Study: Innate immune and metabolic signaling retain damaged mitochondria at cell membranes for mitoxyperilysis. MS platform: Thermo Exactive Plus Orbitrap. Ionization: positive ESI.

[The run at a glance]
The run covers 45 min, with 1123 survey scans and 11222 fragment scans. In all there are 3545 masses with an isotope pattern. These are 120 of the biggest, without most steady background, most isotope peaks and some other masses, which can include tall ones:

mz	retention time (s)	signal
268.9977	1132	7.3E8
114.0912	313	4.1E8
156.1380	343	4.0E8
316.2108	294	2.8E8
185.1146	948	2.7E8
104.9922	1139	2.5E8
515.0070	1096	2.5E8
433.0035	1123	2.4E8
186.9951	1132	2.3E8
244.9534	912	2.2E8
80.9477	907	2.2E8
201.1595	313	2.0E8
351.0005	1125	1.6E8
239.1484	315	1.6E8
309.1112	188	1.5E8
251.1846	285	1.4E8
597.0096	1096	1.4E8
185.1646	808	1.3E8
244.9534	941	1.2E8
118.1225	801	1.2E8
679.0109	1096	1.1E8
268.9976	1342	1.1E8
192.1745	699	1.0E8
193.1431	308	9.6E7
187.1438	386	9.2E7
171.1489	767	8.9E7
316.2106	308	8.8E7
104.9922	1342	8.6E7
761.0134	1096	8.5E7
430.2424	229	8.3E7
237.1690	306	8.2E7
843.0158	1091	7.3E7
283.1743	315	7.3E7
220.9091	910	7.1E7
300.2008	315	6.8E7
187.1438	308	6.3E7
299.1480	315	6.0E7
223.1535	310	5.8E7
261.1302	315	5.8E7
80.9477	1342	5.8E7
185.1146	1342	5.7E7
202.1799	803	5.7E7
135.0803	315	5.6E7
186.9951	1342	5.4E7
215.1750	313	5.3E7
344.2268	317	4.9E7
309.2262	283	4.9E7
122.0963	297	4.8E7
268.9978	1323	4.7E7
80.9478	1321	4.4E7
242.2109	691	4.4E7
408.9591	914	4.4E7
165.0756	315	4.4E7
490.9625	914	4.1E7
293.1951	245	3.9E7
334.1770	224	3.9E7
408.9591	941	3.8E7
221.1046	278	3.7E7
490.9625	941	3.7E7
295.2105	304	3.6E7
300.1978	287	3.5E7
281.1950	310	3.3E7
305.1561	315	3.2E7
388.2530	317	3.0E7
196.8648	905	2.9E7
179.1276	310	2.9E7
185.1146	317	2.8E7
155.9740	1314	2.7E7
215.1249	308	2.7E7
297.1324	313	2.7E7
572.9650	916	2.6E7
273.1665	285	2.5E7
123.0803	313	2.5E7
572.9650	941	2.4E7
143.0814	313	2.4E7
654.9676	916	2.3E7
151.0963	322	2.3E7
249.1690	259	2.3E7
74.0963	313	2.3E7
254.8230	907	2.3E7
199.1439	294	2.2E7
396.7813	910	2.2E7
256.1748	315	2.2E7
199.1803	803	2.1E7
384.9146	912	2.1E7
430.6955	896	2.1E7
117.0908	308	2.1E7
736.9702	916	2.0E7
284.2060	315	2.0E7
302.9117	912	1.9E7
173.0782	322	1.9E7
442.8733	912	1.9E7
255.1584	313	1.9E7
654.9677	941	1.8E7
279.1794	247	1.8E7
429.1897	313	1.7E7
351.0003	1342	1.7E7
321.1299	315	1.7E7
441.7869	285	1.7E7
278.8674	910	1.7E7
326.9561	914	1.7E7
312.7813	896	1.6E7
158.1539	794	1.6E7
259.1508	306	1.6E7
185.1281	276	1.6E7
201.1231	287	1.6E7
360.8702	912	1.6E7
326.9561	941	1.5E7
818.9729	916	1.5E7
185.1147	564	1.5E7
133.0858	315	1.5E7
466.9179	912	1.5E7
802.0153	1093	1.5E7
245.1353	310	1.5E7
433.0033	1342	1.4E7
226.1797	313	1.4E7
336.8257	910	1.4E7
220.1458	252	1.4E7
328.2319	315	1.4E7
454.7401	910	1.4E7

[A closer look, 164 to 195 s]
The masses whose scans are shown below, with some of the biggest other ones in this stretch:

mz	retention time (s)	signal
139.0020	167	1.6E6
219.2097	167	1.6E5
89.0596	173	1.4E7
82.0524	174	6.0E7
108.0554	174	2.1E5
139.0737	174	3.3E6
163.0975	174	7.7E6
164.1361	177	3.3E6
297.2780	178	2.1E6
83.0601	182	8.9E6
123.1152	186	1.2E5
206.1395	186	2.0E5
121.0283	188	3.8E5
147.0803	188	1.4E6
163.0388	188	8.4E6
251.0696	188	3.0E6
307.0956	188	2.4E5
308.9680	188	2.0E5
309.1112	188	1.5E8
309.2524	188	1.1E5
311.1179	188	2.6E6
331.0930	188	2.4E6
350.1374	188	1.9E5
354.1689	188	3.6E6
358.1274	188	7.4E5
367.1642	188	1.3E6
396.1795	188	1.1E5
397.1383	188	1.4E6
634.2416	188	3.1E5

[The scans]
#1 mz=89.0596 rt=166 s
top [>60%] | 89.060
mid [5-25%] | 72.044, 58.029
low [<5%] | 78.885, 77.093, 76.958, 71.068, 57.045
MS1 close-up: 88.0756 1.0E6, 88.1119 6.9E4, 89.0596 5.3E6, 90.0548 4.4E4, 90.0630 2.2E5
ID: Tentative composition C4H9O2+. Another ion of the same compound would help confirm this.

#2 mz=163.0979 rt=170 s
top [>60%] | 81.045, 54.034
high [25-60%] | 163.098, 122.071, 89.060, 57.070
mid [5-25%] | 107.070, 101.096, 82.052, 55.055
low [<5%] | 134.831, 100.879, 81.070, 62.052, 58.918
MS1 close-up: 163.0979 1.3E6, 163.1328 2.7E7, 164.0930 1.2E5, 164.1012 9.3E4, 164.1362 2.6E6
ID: Composition C8H11N4+; not identified further. Confidence 1.00.
Peak formulas, by exact mass: 54.034: C3H4N+ | 55.055: C4H7+ | 57.070: C4H9+ | 81.045: C4H5N2+ loss of C4H6N2 | 122.071: C6H8N3+ loss of C2H3N | 163.098: C8H11N4+ (precursor)

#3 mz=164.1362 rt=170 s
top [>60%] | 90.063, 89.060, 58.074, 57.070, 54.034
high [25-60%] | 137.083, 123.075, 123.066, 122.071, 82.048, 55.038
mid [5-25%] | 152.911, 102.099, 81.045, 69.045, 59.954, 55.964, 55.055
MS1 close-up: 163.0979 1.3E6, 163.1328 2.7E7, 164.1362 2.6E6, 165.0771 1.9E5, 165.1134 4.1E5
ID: No formula scored well. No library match.

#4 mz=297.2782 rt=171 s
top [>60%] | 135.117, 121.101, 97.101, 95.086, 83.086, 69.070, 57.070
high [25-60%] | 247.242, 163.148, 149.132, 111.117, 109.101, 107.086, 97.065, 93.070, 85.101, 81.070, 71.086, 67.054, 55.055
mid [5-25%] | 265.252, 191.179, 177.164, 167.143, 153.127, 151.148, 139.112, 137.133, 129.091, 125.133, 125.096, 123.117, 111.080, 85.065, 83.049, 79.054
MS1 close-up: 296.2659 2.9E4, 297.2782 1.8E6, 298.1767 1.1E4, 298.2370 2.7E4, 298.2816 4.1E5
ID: Tentatively the lipid FA 18:1 methyl ester (C19H36O2, [M+H]+). Confidence 0.65.
Peak formulas, by exact mass: 55.055: C4H7+ | 57.070: C4H9+ | 67.054: C5H7+ | 69.070: C5H9+ | 71.086: C5H11+ | 79.054: C6H7+ | 81.070: C6H9+ | 83.049: C5H7O+ | 83.086: C6H11+ | 85.065: C5H9O+ | 85.101: C6H13+ | 93.070: C7H9+ | 95.086: C7H11+ | 97.065: C6H9O+ | 97.101: C7H13+ | 107.086: C8H11+ | 109.101: C8H13+ | 111.080: C7H11O+ | 111.117: C8H15+ | 121.101: C9H13+ | 123.117: C9H15+ | 125.096: C8H13O+ | 125.133: C9H17+ | 129.091: C7H13O2+ | 135.117: C10H15+ | 137.133: C10H17+ | 139.112: C9H15O+ | 149.132: C11H17+ | 151.148: C11H19+ | 153.127: C10H17O+ | 163.148: C12H19+ | 167.143: C11H19O+ | 247.242: C18H31+ | 265.252: C18H33O+ loss of CH4O

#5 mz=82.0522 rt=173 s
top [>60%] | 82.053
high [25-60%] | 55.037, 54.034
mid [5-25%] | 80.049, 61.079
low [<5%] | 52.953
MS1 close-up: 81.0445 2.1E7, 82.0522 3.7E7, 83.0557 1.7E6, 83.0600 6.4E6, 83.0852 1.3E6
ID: Small ions: 54.034 C3H4N+. No formula scored well. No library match.

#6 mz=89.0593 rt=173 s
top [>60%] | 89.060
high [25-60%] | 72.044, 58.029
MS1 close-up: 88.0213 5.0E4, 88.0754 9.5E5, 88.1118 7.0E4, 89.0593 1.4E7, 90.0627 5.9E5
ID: Tentative composition C4H9O2+. Another ion of the same compound would help confirm this.

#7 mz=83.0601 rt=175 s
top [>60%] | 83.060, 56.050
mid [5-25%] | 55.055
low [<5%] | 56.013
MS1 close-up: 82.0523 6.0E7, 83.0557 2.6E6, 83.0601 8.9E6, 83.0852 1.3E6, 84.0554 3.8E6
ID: Ion C4H7N2+, likely [M+H]+ of C4H6N2; structure open. Confidence 0.75.
Ranked candidates for C4H6N2 [M+H]+: 25% Fomepizole, Cc1cn[nH]c1 | 7% 4-methylimidazole, Cc1cnc[nH]1 | 5% 2-Methylimidazole, Cc1ncc[nH]1 | 63% not listed
Peak formulas, by exact mass: 56.050: C3H6N+ loss of HCN | 83.060: C4H7N2+ (precursor)

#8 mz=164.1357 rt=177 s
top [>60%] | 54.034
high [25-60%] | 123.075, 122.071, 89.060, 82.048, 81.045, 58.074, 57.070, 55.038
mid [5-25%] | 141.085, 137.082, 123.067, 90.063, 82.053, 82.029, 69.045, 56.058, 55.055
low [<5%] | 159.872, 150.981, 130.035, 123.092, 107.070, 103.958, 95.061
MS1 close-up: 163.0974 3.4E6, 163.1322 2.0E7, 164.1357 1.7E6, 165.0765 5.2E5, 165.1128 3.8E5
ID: No formula scored well. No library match.

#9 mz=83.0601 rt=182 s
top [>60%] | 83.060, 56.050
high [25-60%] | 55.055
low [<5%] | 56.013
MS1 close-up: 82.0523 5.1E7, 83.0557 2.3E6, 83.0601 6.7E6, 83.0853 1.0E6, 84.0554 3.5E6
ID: Ion C4H7N2+, likely [M+H]+ of C4H6N2; structure open. Confidence 0.76.
Ranked candidates for C4H6N2 [M+H]+: 25% Fomepizole, Cc1cn[nH]c1 | 7% 2-Methylimidazole, Cc1ncc[nH]1 | 6% 4-methylimidazole, Cc1cnc[nH]1 | 62% not listed
Peak formulas, by exact mass: 56.050: C3H6N+ loss of HCN | 83.060: C4H7N2+ (precursor)

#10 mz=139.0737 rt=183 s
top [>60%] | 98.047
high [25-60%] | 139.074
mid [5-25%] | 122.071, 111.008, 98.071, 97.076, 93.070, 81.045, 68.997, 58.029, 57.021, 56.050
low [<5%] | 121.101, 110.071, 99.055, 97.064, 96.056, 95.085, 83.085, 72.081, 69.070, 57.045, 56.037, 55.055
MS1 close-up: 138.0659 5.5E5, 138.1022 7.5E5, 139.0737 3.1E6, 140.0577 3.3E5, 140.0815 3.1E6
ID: Small ions: 122.071 C6H8N3+, 98.071 C4H8N3+, 97.076 C5H9N2+, 93.070 C7H9+, 81.045 C4H5N2+. No formula scored well. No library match.

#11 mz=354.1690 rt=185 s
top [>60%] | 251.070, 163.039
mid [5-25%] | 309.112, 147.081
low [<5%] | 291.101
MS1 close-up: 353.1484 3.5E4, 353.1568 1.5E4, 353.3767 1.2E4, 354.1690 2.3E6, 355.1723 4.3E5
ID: Tentative composition C21H24NO4+. Confidence 0.74.
Peak formulas, by exact mass: 147.081: C10H11O+ | 163.039: C9H7O3+ | 251.070: C16H11O3+ | 309.112: C19H17O4+ loss of C2H7N

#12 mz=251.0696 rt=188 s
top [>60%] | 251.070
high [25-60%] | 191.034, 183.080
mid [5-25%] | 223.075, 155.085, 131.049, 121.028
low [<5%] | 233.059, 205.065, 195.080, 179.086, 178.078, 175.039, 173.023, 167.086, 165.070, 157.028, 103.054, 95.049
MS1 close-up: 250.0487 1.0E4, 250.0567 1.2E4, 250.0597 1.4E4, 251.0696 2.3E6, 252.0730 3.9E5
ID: Comes out with scan 11, whose fragments include this mass, so it may be a piece broken off in the ion source. From this scan alone: Ion C16H11O3+, likely [M+H]+ of C16H10O3; structure open. Confidence 0.86.
Ranked candidates for C16H10O3 [M+H]+: 24% 3-benzylidenechromene-2,4-dione, O=C1Oc2ccccc2C(=O)C1=Cc1ccccc1 | 11% 7H-chromeno[3,2-c]chromen-6-one, O=c1oc2ccccc2c2c1Cc1ccccc1O2 | 65% not listed
Peak formulas, by exact mass: 121.028: C7H5O2+ | 131.049: C9H7O+ | 167.086: C13H11+ loss of C3O3 | 179.086: C14H11+ loss of C2O3 | 195.080: C14H11O+ loss of C2O2 | 205.065: C15H9O+ loss of CH2O2 | 223.075: C15H11O2+ loss of CO | 233.059: C16H9O2+ loss of H2O | 251.070: C16H11O3+ (precursor)

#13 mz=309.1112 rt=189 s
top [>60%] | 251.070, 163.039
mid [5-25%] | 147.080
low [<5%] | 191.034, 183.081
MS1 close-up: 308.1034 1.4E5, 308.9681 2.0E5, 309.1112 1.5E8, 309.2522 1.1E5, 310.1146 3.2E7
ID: Ion C19H17O4+, likely [M+H]+ of C19H16O4; structure open. Confidence 1.00.
Peak formulas, by exact mass: 147.080: C10H11O+ | 163.039: C9H7O3+ | 251.070: C16H11O3+ loss of C3H6O

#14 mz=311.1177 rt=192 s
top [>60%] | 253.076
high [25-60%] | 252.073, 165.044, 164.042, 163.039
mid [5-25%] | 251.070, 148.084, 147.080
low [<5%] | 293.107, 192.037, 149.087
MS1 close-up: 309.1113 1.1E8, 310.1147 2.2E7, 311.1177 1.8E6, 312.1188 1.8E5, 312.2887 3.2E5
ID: Tentative composition C19H17O4+. The selected precursor is its M+2 isotope peak.

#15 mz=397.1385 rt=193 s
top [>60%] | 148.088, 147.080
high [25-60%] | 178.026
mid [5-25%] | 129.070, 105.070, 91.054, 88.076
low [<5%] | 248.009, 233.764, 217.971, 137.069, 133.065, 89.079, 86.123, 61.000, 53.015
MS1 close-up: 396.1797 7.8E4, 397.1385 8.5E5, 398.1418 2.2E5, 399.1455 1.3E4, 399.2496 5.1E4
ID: Formula candidates: C21H21N2O6+ 0.76. The first would be C21H20N2O6 as [M+H]+. Assuming C21H21N2O6+: fragment formulas: 147.080 C10H11O+, 133.065 C9H9O+, 129.070 C10H9+, 105.070 C8H9+, 91.054 C7H7+, 88.076 C4H10NO+. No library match.

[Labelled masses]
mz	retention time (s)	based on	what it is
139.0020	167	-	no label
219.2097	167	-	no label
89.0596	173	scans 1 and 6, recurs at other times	tentatively C4H9O2+ (perhaps background, or a peak's tail)
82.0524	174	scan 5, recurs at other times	no label (perhaps background, or a peak's tail)
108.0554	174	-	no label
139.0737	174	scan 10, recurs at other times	no label (perhaps background, or a peak's tail)
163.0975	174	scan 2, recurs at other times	C8H11N4+ (perhaps background, or a peak's tail)
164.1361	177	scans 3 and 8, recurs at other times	no label (perhaps background, or a peak's tail)
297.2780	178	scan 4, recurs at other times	tentatively FA 18:1 methyl ester, C19H36O2 [M+H]+ (perhaps background, or a peak's tail)
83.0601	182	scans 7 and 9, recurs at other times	probably C4H6N2 [M+H]+ (perhaps background, or a peak's tail)
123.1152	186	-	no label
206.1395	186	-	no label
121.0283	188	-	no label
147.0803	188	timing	probably an in-source fragment of the molecule that gives 309.1112 (C19H16O4)
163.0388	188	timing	probably an in-source fragment of the molecule that gives 309.1112 (C19H16O4)
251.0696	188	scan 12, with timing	C16H11O3+, probably an in-source fragment of the molecule that gives 309.1112 (C19H16O4)
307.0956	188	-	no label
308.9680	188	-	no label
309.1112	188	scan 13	probably C19H16O4 [M+H]+
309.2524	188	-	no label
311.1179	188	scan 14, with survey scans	probably an isotope peak of 309.1112
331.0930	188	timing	probably [M+Na]+ of the molecule that gives 309.1112 (C19H16O4)
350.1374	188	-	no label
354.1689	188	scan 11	tentatively C21H24NO4+
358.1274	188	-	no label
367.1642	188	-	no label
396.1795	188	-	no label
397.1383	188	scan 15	no label
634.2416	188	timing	probably [2M+NH4]+ of the molecule that gives 309.1112 (C19H16O4)

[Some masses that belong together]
- At 188 s, 6 masses probably come from one molecule, C19H16O4: 309.1112 [M+H]+, 331.0930 [M+Na]+, 634.2416 [2M+NH4]+, 147.0803 fragment, 163.0388 fragment and 251.0696 fragment.